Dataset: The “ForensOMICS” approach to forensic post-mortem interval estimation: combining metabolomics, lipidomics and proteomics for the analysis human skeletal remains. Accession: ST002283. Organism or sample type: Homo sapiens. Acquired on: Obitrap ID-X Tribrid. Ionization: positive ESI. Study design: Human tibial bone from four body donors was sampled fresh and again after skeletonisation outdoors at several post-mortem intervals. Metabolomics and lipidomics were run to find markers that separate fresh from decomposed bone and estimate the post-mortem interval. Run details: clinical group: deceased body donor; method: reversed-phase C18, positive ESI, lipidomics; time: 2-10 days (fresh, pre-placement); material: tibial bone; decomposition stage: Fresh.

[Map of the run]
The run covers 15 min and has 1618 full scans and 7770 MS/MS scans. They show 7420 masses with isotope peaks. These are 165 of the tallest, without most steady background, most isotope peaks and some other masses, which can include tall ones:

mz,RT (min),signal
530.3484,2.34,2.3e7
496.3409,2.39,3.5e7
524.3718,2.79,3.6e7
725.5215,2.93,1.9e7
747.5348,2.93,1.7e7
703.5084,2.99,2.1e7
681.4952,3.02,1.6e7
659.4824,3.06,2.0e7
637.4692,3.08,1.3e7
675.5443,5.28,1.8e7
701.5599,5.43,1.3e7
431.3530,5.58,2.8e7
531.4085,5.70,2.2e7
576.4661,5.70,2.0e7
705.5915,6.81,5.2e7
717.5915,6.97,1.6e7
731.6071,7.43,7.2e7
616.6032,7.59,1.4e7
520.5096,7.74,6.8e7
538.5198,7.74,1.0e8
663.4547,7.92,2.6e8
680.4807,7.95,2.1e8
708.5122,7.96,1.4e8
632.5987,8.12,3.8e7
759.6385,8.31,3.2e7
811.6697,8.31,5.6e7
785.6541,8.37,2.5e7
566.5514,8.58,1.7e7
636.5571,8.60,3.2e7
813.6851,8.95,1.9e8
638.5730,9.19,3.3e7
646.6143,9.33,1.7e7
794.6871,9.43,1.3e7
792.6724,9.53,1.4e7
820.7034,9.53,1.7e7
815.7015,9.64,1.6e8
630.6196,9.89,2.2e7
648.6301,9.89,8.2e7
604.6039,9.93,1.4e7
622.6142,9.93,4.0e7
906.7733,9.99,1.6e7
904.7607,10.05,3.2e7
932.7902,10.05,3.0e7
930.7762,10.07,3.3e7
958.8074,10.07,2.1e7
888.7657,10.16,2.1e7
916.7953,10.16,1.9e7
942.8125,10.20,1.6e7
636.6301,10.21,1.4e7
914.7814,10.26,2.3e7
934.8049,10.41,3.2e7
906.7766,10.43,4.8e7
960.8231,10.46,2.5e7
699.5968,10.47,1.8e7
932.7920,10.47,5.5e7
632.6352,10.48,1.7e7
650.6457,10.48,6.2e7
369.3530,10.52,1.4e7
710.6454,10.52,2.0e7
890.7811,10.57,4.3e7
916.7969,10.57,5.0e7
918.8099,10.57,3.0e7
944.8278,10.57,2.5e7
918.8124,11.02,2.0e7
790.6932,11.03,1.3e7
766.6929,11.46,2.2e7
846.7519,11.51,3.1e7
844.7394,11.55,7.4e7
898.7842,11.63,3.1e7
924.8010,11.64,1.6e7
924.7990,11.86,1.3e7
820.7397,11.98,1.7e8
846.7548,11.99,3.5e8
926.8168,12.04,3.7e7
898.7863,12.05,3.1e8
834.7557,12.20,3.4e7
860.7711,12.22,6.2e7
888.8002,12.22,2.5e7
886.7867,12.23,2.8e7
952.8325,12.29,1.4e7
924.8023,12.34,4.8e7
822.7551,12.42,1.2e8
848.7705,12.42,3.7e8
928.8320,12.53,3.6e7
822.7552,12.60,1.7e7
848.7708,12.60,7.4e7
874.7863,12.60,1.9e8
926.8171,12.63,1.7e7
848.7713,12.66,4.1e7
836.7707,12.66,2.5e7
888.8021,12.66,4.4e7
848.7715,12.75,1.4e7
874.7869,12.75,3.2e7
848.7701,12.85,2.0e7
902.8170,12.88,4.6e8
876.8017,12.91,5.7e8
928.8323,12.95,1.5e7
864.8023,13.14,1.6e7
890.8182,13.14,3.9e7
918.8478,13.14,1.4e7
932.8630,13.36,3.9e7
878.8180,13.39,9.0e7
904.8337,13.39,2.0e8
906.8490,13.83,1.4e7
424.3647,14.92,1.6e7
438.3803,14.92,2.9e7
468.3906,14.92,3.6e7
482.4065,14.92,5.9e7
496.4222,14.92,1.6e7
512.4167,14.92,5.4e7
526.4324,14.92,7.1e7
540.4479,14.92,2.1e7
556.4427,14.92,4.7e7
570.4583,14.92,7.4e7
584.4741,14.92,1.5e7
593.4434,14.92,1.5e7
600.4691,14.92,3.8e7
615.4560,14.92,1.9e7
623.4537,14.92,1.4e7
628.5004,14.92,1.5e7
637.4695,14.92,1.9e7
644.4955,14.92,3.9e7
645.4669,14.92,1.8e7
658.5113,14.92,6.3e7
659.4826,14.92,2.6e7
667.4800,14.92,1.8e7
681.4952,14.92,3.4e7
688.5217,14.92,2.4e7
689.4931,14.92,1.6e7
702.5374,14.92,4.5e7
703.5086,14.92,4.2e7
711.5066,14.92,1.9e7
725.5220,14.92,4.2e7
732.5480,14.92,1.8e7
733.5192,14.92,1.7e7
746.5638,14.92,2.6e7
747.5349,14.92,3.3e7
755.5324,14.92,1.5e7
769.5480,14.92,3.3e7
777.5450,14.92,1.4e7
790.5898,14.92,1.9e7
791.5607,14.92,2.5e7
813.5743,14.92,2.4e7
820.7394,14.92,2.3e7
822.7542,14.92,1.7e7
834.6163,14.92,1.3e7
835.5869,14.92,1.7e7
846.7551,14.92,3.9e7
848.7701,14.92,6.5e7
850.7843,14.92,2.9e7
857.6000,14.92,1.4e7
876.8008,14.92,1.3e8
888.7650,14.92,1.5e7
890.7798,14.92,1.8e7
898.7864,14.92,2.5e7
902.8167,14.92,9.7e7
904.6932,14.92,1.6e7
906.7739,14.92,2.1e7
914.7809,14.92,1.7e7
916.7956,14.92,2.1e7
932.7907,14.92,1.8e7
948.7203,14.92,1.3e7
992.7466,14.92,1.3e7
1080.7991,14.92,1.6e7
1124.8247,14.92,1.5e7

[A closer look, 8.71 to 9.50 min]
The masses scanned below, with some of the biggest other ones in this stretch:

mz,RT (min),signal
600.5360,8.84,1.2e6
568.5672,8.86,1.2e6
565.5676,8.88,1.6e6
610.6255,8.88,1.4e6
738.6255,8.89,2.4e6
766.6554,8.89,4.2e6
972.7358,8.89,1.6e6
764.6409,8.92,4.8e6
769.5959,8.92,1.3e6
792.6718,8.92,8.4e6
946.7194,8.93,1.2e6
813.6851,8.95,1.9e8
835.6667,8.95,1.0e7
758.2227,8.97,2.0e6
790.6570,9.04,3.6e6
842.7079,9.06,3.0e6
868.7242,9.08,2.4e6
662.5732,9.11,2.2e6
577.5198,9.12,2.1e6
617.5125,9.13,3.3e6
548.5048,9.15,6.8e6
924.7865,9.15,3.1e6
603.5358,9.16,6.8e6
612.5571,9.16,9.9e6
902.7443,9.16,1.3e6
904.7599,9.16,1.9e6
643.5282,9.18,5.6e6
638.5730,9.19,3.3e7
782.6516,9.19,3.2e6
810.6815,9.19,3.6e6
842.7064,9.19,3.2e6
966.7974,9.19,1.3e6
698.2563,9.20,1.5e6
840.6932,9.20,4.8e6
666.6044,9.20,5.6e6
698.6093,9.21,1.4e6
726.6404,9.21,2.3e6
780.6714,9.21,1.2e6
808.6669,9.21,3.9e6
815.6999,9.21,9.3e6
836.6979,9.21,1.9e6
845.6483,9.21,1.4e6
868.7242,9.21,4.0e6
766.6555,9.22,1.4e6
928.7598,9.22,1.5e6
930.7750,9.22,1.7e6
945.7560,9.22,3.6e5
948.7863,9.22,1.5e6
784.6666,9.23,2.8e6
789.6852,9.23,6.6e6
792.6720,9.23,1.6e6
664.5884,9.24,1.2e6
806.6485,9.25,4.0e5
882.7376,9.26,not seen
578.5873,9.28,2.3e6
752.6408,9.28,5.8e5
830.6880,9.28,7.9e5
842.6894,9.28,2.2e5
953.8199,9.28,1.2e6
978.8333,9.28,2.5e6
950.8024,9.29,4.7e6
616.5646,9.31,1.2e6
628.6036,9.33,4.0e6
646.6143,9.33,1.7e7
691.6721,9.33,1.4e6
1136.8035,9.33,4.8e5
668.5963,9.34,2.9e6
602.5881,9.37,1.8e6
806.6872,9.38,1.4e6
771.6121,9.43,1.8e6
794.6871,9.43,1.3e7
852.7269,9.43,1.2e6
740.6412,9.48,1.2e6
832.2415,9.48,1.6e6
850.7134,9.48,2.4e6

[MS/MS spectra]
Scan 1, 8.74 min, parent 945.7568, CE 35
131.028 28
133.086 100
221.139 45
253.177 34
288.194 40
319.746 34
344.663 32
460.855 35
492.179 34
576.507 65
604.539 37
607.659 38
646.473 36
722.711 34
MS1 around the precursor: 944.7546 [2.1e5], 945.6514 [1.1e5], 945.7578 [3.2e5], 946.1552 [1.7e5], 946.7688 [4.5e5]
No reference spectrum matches. No confident formula.

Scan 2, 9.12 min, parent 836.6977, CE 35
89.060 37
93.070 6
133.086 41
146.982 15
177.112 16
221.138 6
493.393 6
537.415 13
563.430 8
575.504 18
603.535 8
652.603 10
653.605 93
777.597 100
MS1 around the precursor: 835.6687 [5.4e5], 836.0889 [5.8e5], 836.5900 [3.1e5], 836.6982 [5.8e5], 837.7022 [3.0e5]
Tentative composition C50H94NO8+. This scan alone may not settle the call. The spectrum may be mixed.

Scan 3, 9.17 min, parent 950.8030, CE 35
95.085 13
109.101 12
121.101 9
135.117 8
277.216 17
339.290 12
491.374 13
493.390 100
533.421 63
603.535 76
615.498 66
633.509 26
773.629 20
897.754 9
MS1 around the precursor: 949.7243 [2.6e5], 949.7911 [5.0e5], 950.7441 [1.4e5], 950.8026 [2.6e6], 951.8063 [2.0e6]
Tentative composition C57H108NO9+.
Annotated peaks:
- 95.085: C7H11+
- 109.101: C8H13+
- 121.101: C9H13+
- 135.117: C10H15+
- 277.216: C18H29O2+
- 339.290: C21H39O3+
- 491.374: C30H51O5+
- 493.390: C30H53O5+
- 533.421: C33H57O5+
- 603.535: C39H71O4+
- 633.509: C39H69O6+
- 897.754: C57H101O7+ loss of 2 H2O + NH3

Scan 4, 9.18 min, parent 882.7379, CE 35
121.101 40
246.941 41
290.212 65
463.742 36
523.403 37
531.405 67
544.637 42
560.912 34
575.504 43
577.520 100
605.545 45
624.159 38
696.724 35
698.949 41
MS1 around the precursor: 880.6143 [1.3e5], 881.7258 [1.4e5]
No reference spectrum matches. No confident formula. Small ions: 121.101 C9H13+.

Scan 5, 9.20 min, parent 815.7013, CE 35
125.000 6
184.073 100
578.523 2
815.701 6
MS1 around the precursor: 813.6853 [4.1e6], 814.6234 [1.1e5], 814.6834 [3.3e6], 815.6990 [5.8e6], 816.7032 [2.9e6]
[M+H]+ of SM 42:1;O2, C47H95N2O6P (rule-based lipid annotation).
Annotated peaks:
- 125.000: C2H6O4P+
- 184.073: C5H15NO4P+
- 815.701: C47H96N2O6P+ (precursor)

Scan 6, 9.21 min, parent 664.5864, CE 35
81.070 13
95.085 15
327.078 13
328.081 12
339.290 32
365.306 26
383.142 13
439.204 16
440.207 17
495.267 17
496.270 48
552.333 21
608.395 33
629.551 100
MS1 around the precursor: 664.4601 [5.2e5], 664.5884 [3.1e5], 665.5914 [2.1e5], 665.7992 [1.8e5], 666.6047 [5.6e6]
C41H78NO5+; most likely C41H74O5 as [M+NH4]+. No structure assigned. Class: Glycerolipids.
Annotated peaks:
- 81.070: C6H9+
- 95.085: C7H11+
- 339.290: C21H39O3+
- 365.306: C23H41O3+
- 629.551: C41H73O4+ loss of H2O + NH3

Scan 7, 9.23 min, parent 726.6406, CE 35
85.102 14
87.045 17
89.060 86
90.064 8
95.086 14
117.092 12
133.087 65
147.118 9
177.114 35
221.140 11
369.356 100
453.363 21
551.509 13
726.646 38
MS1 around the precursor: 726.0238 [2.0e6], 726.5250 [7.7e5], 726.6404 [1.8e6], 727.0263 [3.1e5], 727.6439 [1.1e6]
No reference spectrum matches. No confident formula. Small ions: 95.086 C7H11+, 89.060 C4H9O2+, 87.045 C4H7O2+, 85.102 C6H13+. Commonly read as 89.060 (polyethylene glycol unit), though other structures fit. The spectrum may be mixed.

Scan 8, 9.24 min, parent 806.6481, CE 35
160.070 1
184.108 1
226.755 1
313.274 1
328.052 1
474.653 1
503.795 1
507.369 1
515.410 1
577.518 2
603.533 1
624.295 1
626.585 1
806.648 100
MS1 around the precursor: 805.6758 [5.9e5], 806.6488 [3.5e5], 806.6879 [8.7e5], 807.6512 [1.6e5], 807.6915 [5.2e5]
Lipid HexCer 40:1;O2 (C46H89NO8, [M+Na]+); chains and positions are not fixed. Another ion of the same compound would help confirm this.
Annotated peaks:
- 313.274: C19H37O3+
- 626.585: C40H77NNaO2+ loss of C6H12O6
- 806.648: C46H89NNaO8+ (precursor)

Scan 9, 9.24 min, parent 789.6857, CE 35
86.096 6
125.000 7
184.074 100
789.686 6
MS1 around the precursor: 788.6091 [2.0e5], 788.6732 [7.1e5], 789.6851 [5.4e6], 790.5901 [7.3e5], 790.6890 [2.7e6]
C45H94N2O6P+; most likely C45H93N2O6P as [M+H]+. No structure assigned. Class: Sphingolipids.
Annotated peaks:
- 86.096: C5H12N+
- 125.000: C2H6O4P+
- 184.074: C5H15NO4P+
- 789.686: C45H94N2O6P+ (precursor)

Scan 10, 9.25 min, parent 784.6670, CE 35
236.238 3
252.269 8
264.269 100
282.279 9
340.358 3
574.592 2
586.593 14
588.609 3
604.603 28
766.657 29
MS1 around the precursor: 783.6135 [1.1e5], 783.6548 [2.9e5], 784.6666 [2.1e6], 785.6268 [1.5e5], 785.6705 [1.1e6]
Comes out with scan 8, and the two masses fit one molecule, C46H89NO8, as [M+Na]+ there and [M+H]+ here. Level 3: HexCer 18:1;O2/22:0 | C46H89NO8 | [M+H]+. Double-bond positions are not determined.
Annotated peaks:
- 252.269: C17H34N+
- 264.269: C18H34N+
- 282.279: C18H36NO+
- 586.593: C40H76NO+ loss of C6H14O7
- 604.603: C40H78NO2+ loss of C6H12O6
- 766.657: C46H88NO7+ loss of H2O

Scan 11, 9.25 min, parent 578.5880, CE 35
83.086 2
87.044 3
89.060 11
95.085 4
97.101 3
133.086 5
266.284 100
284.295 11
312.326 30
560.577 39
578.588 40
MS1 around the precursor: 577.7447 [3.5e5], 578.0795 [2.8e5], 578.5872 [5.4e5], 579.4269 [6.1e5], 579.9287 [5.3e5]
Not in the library, but it fragments like Cer 38:0;O2 offset by -18.0106 = -H2O. 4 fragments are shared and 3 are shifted. That gives C38H76NO2+. The link is tentative.
Annotated peaks:
- 95.085: C7H11+
- 97.101: C7H13+
- 266.284: C18H36N+
- 284.295: C18H38NO+
- 312.326: C20H42NO+
- 560.577: C38H74NO+ loss of H2O
- 578.588: C38H76NO2+ (precursor)

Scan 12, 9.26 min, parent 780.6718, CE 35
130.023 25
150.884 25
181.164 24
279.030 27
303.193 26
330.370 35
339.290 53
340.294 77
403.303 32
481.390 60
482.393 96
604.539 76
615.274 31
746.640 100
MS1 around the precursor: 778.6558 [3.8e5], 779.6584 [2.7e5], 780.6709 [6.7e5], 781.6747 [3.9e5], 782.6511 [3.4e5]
Composition C47H90NO7+; not identified further. This scan alone may not settle the call.

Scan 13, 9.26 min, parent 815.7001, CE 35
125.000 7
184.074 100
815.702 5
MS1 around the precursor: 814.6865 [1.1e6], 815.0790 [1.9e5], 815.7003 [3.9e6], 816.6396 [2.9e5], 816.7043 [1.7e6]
C47H96N2O6P+; most likely C47H95N2O6P as [M+H]+. No structure assigned. Class: Sphingolipids.
Annotated peaks:
- 125.000: C2H6O4P+
- 184.074: C5H15NO4P+
- 815.702: C47H96N2O6P+ (precursor)

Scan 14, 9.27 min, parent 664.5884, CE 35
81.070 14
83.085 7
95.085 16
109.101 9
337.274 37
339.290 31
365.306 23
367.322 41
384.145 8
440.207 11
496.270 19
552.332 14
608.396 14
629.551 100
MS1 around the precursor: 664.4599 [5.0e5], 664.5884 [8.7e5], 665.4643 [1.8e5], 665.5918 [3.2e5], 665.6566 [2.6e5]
DG 38:3, C41H74O5, [M+NH4]+; diacylglycerol by its class-specific fragments.
Annotated peaks:
- 81.070: C6H9+
- 83.085: C6H11+
- 95.085: C7H11+
- 109.101: C8H13+
- 337.274: C21H37O3+
- 339.290: C21H39O3+
- 365.306: C23H41O3+
- 367.322: C23H43O3+
- 629.551: C41H73O4+ loss of H2O + NH3

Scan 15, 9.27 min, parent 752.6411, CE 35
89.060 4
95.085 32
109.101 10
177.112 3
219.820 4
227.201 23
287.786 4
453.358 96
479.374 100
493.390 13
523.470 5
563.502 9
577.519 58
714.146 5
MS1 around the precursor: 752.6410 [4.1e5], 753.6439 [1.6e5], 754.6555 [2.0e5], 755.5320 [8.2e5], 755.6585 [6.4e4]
Composition C45H86NO7+; not identified further. Class: Glycerolipids.
Annotated peaks:
- 95.085: C7H11+
- 109.101: C8H13+
- 227.201: C14H27O2+
- 453.358: C27H49O5+
- 479.374: C29H51O5+
- 493.390: C30H53O5+
- 523.470: C33H63O4+
- 563.502: C36H67O4+ loss of C9H19NO3
- 577.519: C37H69O4+ loss of C8H17NO3

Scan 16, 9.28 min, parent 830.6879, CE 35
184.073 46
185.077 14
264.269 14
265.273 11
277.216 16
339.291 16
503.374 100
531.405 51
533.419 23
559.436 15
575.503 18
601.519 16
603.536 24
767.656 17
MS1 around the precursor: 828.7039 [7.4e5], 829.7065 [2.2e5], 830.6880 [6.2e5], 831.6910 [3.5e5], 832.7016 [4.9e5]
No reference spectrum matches. No confident formula.

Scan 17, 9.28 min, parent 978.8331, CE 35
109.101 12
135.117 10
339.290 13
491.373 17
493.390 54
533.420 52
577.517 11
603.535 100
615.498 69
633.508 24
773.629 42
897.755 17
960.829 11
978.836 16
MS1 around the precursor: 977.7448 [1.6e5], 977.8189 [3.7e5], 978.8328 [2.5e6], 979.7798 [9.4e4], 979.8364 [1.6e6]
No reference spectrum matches. No confident formula. Small ions: 135.117 C10H15+, 109.101 C8H13+.

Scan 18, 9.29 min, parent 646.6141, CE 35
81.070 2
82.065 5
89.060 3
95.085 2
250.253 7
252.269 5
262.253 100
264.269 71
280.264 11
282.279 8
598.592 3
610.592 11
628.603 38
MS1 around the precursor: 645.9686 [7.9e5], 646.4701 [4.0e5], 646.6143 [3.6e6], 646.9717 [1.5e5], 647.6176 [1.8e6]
Fragments are those of a ceramide. Mass fits Cer 42:3;O2, C42H79NO3, as [M+H]+.
Annotated peaks:
- 82.065: C5H8N+
- 250.253: C17H32N+
- 252.269: C17H34N+
- 262.253: C18H32N+
- 264.269: C18H34N+
- 280.264: C18H34NO+
- 282.279: C18H36NO+
- 610.592: C42H76NO+ loss of 2 H2O
- 628.603: C42H78NO2+ loss of H2O

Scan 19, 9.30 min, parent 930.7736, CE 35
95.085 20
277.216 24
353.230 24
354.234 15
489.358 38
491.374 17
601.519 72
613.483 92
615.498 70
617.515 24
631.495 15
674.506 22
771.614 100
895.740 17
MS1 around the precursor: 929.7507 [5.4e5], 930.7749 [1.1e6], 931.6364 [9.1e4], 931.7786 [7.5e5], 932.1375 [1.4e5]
Tentative composition C57H104NO8+.
Annotated peaks:
- 95.085: C7H11+
- 277.216: C18H29O2+
- 354.234: C27H30+•
- 489.358: C30H49O5+
- 491.374: C30H51O5+
- 601.519: C39H69O4+
- 613.483: C39H65O5+
- 615.498: C39H67O5+
- 617.515: C39H69O5+
- 631.495: C39H67O6+
- 771.614: C48H83O7+ loss of C9H21NO
- 895.740: C57H99O7+ loss of H2O + NH3

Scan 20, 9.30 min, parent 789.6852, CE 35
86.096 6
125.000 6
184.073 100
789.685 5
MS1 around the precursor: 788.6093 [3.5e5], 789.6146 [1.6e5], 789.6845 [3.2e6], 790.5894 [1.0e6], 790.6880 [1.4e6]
C45H94N2O6P+; most likely C45H93N2O6P as [M+H]+. No structure assigned. Class: Sphingolipids.
Annotated peaks:
- 86.096: C5H12N+
- 125.000: C2H6O4P+
- 184.073: C5H15NO4P+
- 789.685: C45H94N2O6P+ (precursor)

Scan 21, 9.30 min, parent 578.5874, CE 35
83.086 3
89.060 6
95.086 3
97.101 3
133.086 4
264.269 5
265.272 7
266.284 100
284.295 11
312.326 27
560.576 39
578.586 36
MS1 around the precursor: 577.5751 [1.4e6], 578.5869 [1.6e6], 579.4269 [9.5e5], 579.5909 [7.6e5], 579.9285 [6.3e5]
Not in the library, but it fragments like Cer 38:0;O2 offset by -18.0106 = -H2O. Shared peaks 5, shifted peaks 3. Ion formula C38H76NO2+. Treat the relationship as a lead only.
Annotated peaks:
- 95.086: C7H11+
- 97.101: C7H13+
- 266.284: C18H36N+
- 284.295: C18H38NO+
- 312.326: C20H42NO+
- 560.576: C38H74NO+ loss of H2O
- 578.586: C38H76NO2+ (precursor)

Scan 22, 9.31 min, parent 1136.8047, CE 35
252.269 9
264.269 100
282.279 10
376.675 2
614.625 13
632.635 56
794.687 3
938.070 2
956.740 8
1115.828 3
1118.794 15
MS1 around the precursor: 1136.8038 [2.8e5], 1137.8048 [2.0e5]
C60H114NO18+; most likely C60H113NO18 as [M+H]+. No structure assigned. Class: Sphingolipids.
Annotated peaks:
- 252.269: C17H34N+
- 264.269: C18H34N+
- 282.279: C18H36NO+
- 632.635: C42H82NO2+
- 956.740: C54H102NO12+ loss of C6H12O6
- 1118.794: C60H112NO17+ loss of H2O
Chance of each structure for C60H113NO18 [M+H]+:
- CCCCCCCCCCCCCC=CC(O)C(COC1OC(CO)C(OC2OC(CO)C(OC3OC(CO)C(O)C(O)C3O)C(O)C2O)C(O)C1O)NC(=O)CCCCCCCCCCCCCCCCCCCCCCC, p=0.22
- CCCCCCCCCCCCCC=CC(O)C(COC1OC(CO)C(O)C(OC2OC(CO)C(O)C(O)C2O)C1OC1OC(CO)C(O)C(O)C1O)NC(=O)CCCCCCCCCCCCCCCCCCCCCCC, p=0.11
- CCCCCCCCCCCCCC=CC(O)C(COC1OC(COC2OC(CO)C(OC3OC(CO)C(O)C(O)C3O)C(O)C2O)C(O)C(O)C1O)NC(=O)CCCCCCCCCCCCCCCCCCCCCCC, p=0.09
- iGb3Cer d18:1/24:0, CCCCCCCCCCCCCC=CC(O)C(COC1OC(CO)C(OC2OC(CO)C(O)C(OC3OC(CO)C(O)C(O)C3O)C2O)C(O)C1O)NC(=O)CCCCCCCCCCCCCCCCCCCCCCC, p=0.08
- none of these, p=0.50

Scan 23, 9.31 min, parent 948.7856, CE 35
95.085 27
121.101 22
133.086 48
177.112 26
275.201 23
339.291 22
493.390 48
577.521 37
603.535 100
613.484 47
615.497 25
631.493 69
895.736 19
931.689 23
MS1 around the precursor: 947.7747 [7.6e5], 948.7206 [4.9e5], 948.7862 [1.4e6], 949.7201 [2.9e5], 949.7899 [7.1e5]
Tentative composition C57H106NO9+.
Annotated peaks:
- 95.085: C7H11+
- 121.101: C9H13+
- 275.201: C18H27O2+
- 339.291: C24H37N+•
- 493.390: C30H53O5+
- 577.521: C37H69O4+
- 603.535: C39H71O4+
- 615.497: C39H67O5+
- 631.493: C39H67O6+
- 895.736: C57H99O7+ loss of 2 H2O + NH3

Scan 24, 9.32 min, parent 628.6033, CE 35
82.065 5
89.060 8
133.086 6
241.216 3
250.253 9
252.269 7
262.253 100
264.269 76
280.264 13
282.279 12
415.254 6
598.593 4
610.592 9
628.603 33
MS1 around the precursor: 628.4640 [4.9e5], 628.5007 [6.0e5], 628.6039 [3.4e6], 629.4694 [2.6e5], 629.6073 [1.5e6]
Elutes with scan 18, and together they fit one molecule, C42H79NO3, as [M+H]+ there and [M+H-H2O]+ here. That would make the ion C42H78NO2+.
Annotated peaks:
- 82.065: C5H8N+
- 250.253: C17H32N+
- 252.269: C17H34N+
- 262.253: C18H32N+
- 264.269: C18H34N+
- 280.264: C18H34NO+
- 282.279: C18H36NO+
- 610.592: C42H76NO+ loss of H2O
- 628.603: C42H78NO2+ (precursor)

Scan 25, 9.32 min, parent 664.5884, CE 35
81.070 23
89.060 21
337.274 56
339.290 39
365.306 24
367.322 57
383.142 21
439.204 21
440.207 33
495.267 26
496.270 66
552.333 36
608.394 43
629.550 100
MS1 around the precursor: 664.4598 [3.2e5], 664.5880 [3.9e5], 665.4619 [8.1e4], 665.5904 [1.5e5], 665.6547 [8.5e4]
[M+NH4]+ of DG 38:3, C41H74O5 (rule-based lipid annotation). Sum composition; the individual chains are not resolved.
Annotated peaks:
- 81.070: C6H9+
- 337.274: C21H37O3+
- 339.290: C21H39O3+
- 365.306: C23H41O3+
- 367.322: C23H43O3+
- 629.550: C41H73O4+ loss of H2O + NH3

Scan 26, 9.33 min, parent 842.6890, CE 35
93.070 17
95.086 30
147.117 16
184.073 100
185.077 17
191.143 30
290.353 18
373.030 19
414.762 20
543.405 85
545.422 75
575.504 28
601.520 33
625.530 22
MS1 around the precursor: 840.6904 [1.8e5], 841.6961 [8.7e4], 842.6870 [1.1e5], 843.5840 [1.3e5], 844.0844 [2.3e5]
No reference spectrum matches. No confident formula. Small ions: 147.117 C11H15+, 95.086 C7H11+, 93.070 C7H9+.

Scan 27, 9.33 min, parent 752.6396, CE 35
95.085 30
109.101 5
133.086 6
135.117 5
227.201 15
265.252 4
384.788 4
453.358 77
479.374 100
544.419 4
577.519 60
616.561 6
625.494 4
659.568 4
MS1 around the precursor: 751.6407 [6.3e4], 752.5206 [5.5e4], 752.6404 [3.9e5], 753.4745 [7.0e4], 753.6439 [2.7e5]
Tentative composition C45H86NO7+.
Annotated peaks:
- 95.085: C7H11+
- 109.101: C8H13+
- 135.117: C10H15+
- 227.201: C14H27O2+
- 453.358: C27H49O5+
- 479.374: C29H51O5+
- 577.519: C37H69O4+ loss of C8H17NO3

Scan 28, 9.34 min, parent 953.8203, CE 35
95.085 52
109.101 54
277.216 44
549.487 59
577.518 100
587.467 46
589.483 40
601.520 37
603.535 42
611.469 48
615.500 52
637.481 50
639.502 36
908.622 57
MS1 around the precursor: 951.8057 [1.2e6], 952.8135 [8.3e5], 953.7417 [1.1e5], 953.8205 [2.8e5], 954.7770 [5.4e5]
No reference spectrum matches. No confident formula. Small ions: 109.101 C8H13+, 95.085 C7H11+.

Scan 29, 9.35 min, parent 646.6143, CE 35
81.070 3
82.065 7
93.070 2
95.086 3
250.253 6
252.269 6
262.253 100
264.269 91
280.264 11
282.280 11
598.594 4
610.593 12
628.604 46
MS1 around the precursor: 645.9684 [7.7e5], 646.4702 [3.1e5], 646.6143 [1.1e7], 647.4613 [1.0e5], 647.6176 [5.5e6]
Lipid: Cer 42:3;O2 (C42H79NO3, [M+H]+). Only the total of carbons and double bonds is known.
Annotated peaks:
- 82.065: C5H8N+
- 250.253: C17H32N+
- 252.269: C17H34N+
- 262.253: C18H32N+
- 264.269: C18H34N+
- 280.264: C18H34NO+
- 282.280: C18H36NO+
- 610.593: C42H76NO+ loss of 2 H2O
- 628.604: C42H78NO2+ loss of H2O

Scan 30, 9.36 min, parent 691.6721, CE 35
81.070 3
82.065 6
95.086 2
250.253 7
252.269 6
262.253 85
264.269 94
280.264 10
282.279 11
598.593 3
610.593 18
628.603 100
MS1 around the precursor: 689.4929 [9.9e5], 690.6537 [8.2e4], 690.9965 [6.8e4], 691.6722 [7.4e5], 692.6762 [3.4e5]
C44H87N2O3+; most likely C44H83NO3 as [M+NH4]+. No structure assigned. Class: Sphingolipids.
Annotated peaks:
- 82.065: C5H8N+
- 250.253: C17H32N+
- 252.269: C17H34N+
- 262.253: C18H32N+
- 264.269: C18H34N+
- 280.264: C18H34NO+
- 282.279: C18H36NO+
- 610.593: C42H76NO+
- 628.603: C42H78NO2+

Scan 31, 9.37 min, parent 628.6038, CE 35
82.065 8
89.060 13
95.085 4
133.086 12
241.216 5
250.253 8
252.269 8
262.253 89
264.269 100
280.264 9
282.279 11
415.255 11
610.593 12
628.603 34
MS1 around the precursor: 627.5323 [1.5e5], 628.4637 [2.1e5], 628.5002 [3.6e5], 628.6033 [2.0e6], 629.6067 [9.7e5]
Elutes with scan 18, and the two masses fit one molecule, C42H79NO3, as [M+H]+ there and [M+H-H2O]+ here. The ion is then C42H78NO2+.
Annotated peaks:
- 82.065: C5H8N+
- 95.085: C7H11+
- 241.216: C15H29O2+
- 250.253: C17H32N+
- 252.269: C17H34N+
- 262.253: C18H32N+
- 264.269: C18H34N+
- 280.264: C18H34NO+
- 282.279: C18H36NO+
- 610.593: C42H76NO+ loss of H2O
- 628.603: C42H78NO2+ (precursor)

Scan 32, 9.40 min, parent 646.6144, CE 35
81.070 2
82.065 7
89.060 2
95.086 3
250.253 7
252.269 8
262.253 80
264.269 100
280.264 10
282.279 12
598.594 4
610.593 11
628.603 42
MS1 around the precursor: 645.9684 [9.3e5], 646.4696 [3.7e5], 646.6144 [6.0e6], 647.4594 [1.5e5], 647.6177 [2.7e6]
Fragments are those of a ceramide. Mass fits Cer 42:3;O2, C42H79NO3, as [M+H]+.
Annotated peaks:
- 82.065: C5H8N+
- 250.253: C17H32N+
- 252.269: C17H34N+
- 262.253: C18H32N+
- 264.269: C18H34N+
- 280.264: C18H34NO+
- 282.279: C18H36NO+
- 610.593: C42H76NO+ loss of 2 H2O
- 628.603: C42H78NO2+ loss of H2O

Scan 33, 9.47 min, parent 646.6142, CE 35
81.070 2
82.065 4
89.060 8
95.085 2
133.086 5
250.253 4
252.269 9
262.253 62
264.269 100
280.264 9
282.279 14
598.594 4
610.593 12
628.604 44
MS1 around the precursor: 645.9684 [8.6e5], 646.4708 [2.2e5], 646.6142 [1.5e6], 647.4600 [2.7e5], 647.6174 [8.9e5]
Fragments are those of a ceramide. Mass fits Cer 42:3;O2, C42H79NO3, as [M+H]+.
Annotated peaks:
- 250.253: C17H32N+
- 252.269: C17H34N+
- 262.253: C18H32N+
- 264.269: C18H34N+
- 280.264: C18H34NO+
- 282.279: C18H36NO+
- 598.594: C41H76NO+ loss of CH4O2
- 610.593: C42H76NO+ loss of 2 H2O
- 628.604: C42H78NO2+ loss of H2O

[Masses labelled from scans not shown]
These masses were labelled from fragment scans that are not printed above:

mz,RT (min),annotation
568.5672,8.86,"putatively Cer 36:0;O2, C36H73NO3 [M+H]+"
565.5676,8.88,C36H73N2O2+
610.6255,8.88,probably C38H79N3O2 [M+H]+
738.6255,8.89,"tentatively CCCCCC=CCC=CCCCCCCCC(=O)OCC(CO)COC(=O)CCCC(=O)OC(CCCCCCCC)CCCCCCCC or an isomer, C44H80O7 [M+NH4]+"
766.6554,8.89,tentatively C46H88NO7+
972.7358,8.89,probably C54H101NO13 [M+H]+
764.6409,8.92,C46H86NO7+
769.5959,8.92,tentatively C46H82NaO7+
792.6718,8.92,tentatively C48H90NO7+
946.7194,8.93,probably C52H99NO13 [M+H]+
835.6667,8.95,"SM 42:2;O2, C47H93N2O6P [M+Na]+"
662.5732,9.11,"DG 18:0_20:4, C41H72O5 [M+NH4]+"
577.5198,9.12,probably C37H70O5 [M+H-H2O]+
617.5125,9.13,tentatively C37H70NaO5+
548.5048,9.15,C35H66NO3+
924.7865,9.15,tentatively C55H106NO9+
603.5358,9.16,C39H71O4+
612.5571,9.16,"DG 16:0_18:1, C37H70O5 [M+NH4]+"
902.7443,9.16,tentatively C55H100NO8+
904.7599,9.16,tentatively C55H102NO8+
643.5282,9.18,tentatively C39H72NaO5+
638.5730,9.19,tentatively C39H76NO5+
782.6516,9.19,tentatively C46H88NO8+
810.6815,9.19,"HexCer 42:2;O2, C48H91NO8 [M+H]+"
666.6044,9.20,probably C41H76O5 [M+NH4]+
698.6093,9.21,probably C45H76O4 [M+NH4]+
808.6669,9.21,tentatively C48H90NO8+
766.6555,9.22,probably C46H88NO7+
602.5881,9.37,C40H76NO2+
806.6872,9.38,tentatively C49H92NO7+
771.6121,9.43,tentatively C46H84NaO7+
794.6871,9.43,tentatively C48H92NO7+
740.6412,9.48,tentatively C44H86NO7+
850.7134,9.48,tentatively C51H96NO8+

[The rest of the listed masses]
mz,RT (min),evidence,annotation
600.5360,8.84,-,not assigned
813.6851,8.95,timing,probably [M+H]+ of the molecule that gives 835.6667 (SM 42:2;O2)
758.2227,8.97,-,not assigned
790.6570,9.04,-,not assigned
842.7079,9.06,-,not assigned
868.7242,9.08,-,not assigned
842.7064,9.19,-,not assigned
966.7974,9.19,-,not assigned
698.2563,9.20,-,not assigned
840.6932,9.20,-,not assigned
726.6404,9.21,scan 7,not assigned
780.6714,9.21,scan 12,probably C47H90NO7+
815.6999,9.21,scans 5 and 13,"SM 42:1;O2, C47H95N2O6P [M+H]+"
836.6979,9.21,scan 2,tentatively C50H94NO8+ (the spectrum may be mixed)
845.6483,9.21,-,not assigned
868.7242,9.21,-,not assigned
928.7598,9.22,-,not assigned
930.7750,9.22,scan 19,tentatively C57H104NO8+
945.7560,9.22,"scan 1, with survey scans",probably an isotope peak of 944.7559
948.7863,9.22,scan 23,tentatively C57H106NO9+
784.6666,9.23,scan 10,"HexCer 18:1;O2/22:0, C46H89NO8 [M+H]+"
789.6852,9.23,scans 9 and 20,probably C45H93N2O6P [M+H]+
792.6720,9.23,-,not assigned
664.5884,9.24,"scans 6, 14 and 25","DG 38:3, C41H74O5 [M+NH4]+"
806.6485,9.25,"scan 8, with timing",probably [M+Na]+ of the molecule that gives 784.6666 (HexCer 18:1;O2/22:0)
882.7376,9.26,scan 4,not assigned
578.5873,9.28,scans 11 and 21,C38H76NO2+
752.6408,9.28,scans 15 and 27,C45H86NO7+
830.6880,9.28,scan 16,not assigned
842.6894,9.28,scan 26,not assigned
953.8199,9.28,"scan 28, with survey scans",probably an isotope peak of 952.8148
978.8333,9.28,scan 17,not assigned
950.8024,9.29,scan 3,tentatively C57H108NO9+
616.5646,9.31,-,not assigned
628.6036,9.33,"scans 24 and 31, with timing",probably [M+H-H2O]+ of the molecule that gives 646.6143 (Cer 42:3;O2)
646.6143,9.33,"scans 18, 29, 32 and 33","Cer 42:3;O2, C42H79NO3 [M+H]+"
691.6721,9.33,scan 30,probably C44H83NO3 [M+NH4]+
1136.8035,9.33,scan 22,probably C60H113NO18 [M+H]+
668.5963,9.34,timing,probably [M+Na]+ of the molecule that gives 646.6143 (Cer 42:3;O2)
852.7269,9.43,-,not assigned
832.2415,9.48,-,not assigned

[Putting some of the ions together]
- At 8.95 min, 2 masses probably come from one molecule, SM 42:2;O2 (C47H93N2O6P): 835.6667 [M+Na]+ and 813.6851 [M+H]+.
- At 9.23 min, 2 masses probably come from one molecule, HexCer 18:1;O2/22:0 (C46H89NO8): 784.6666 [M+H]+ and 806.6485 [M+Na]+.
- At 9.33 min, 3 masses probably come from one molecule, Cer 42:3;O2 (C42H79NO3): 646.6143 [M+H]+, 668.5963 [M+Na]+ and 628.6036 [M+H-H2O]+.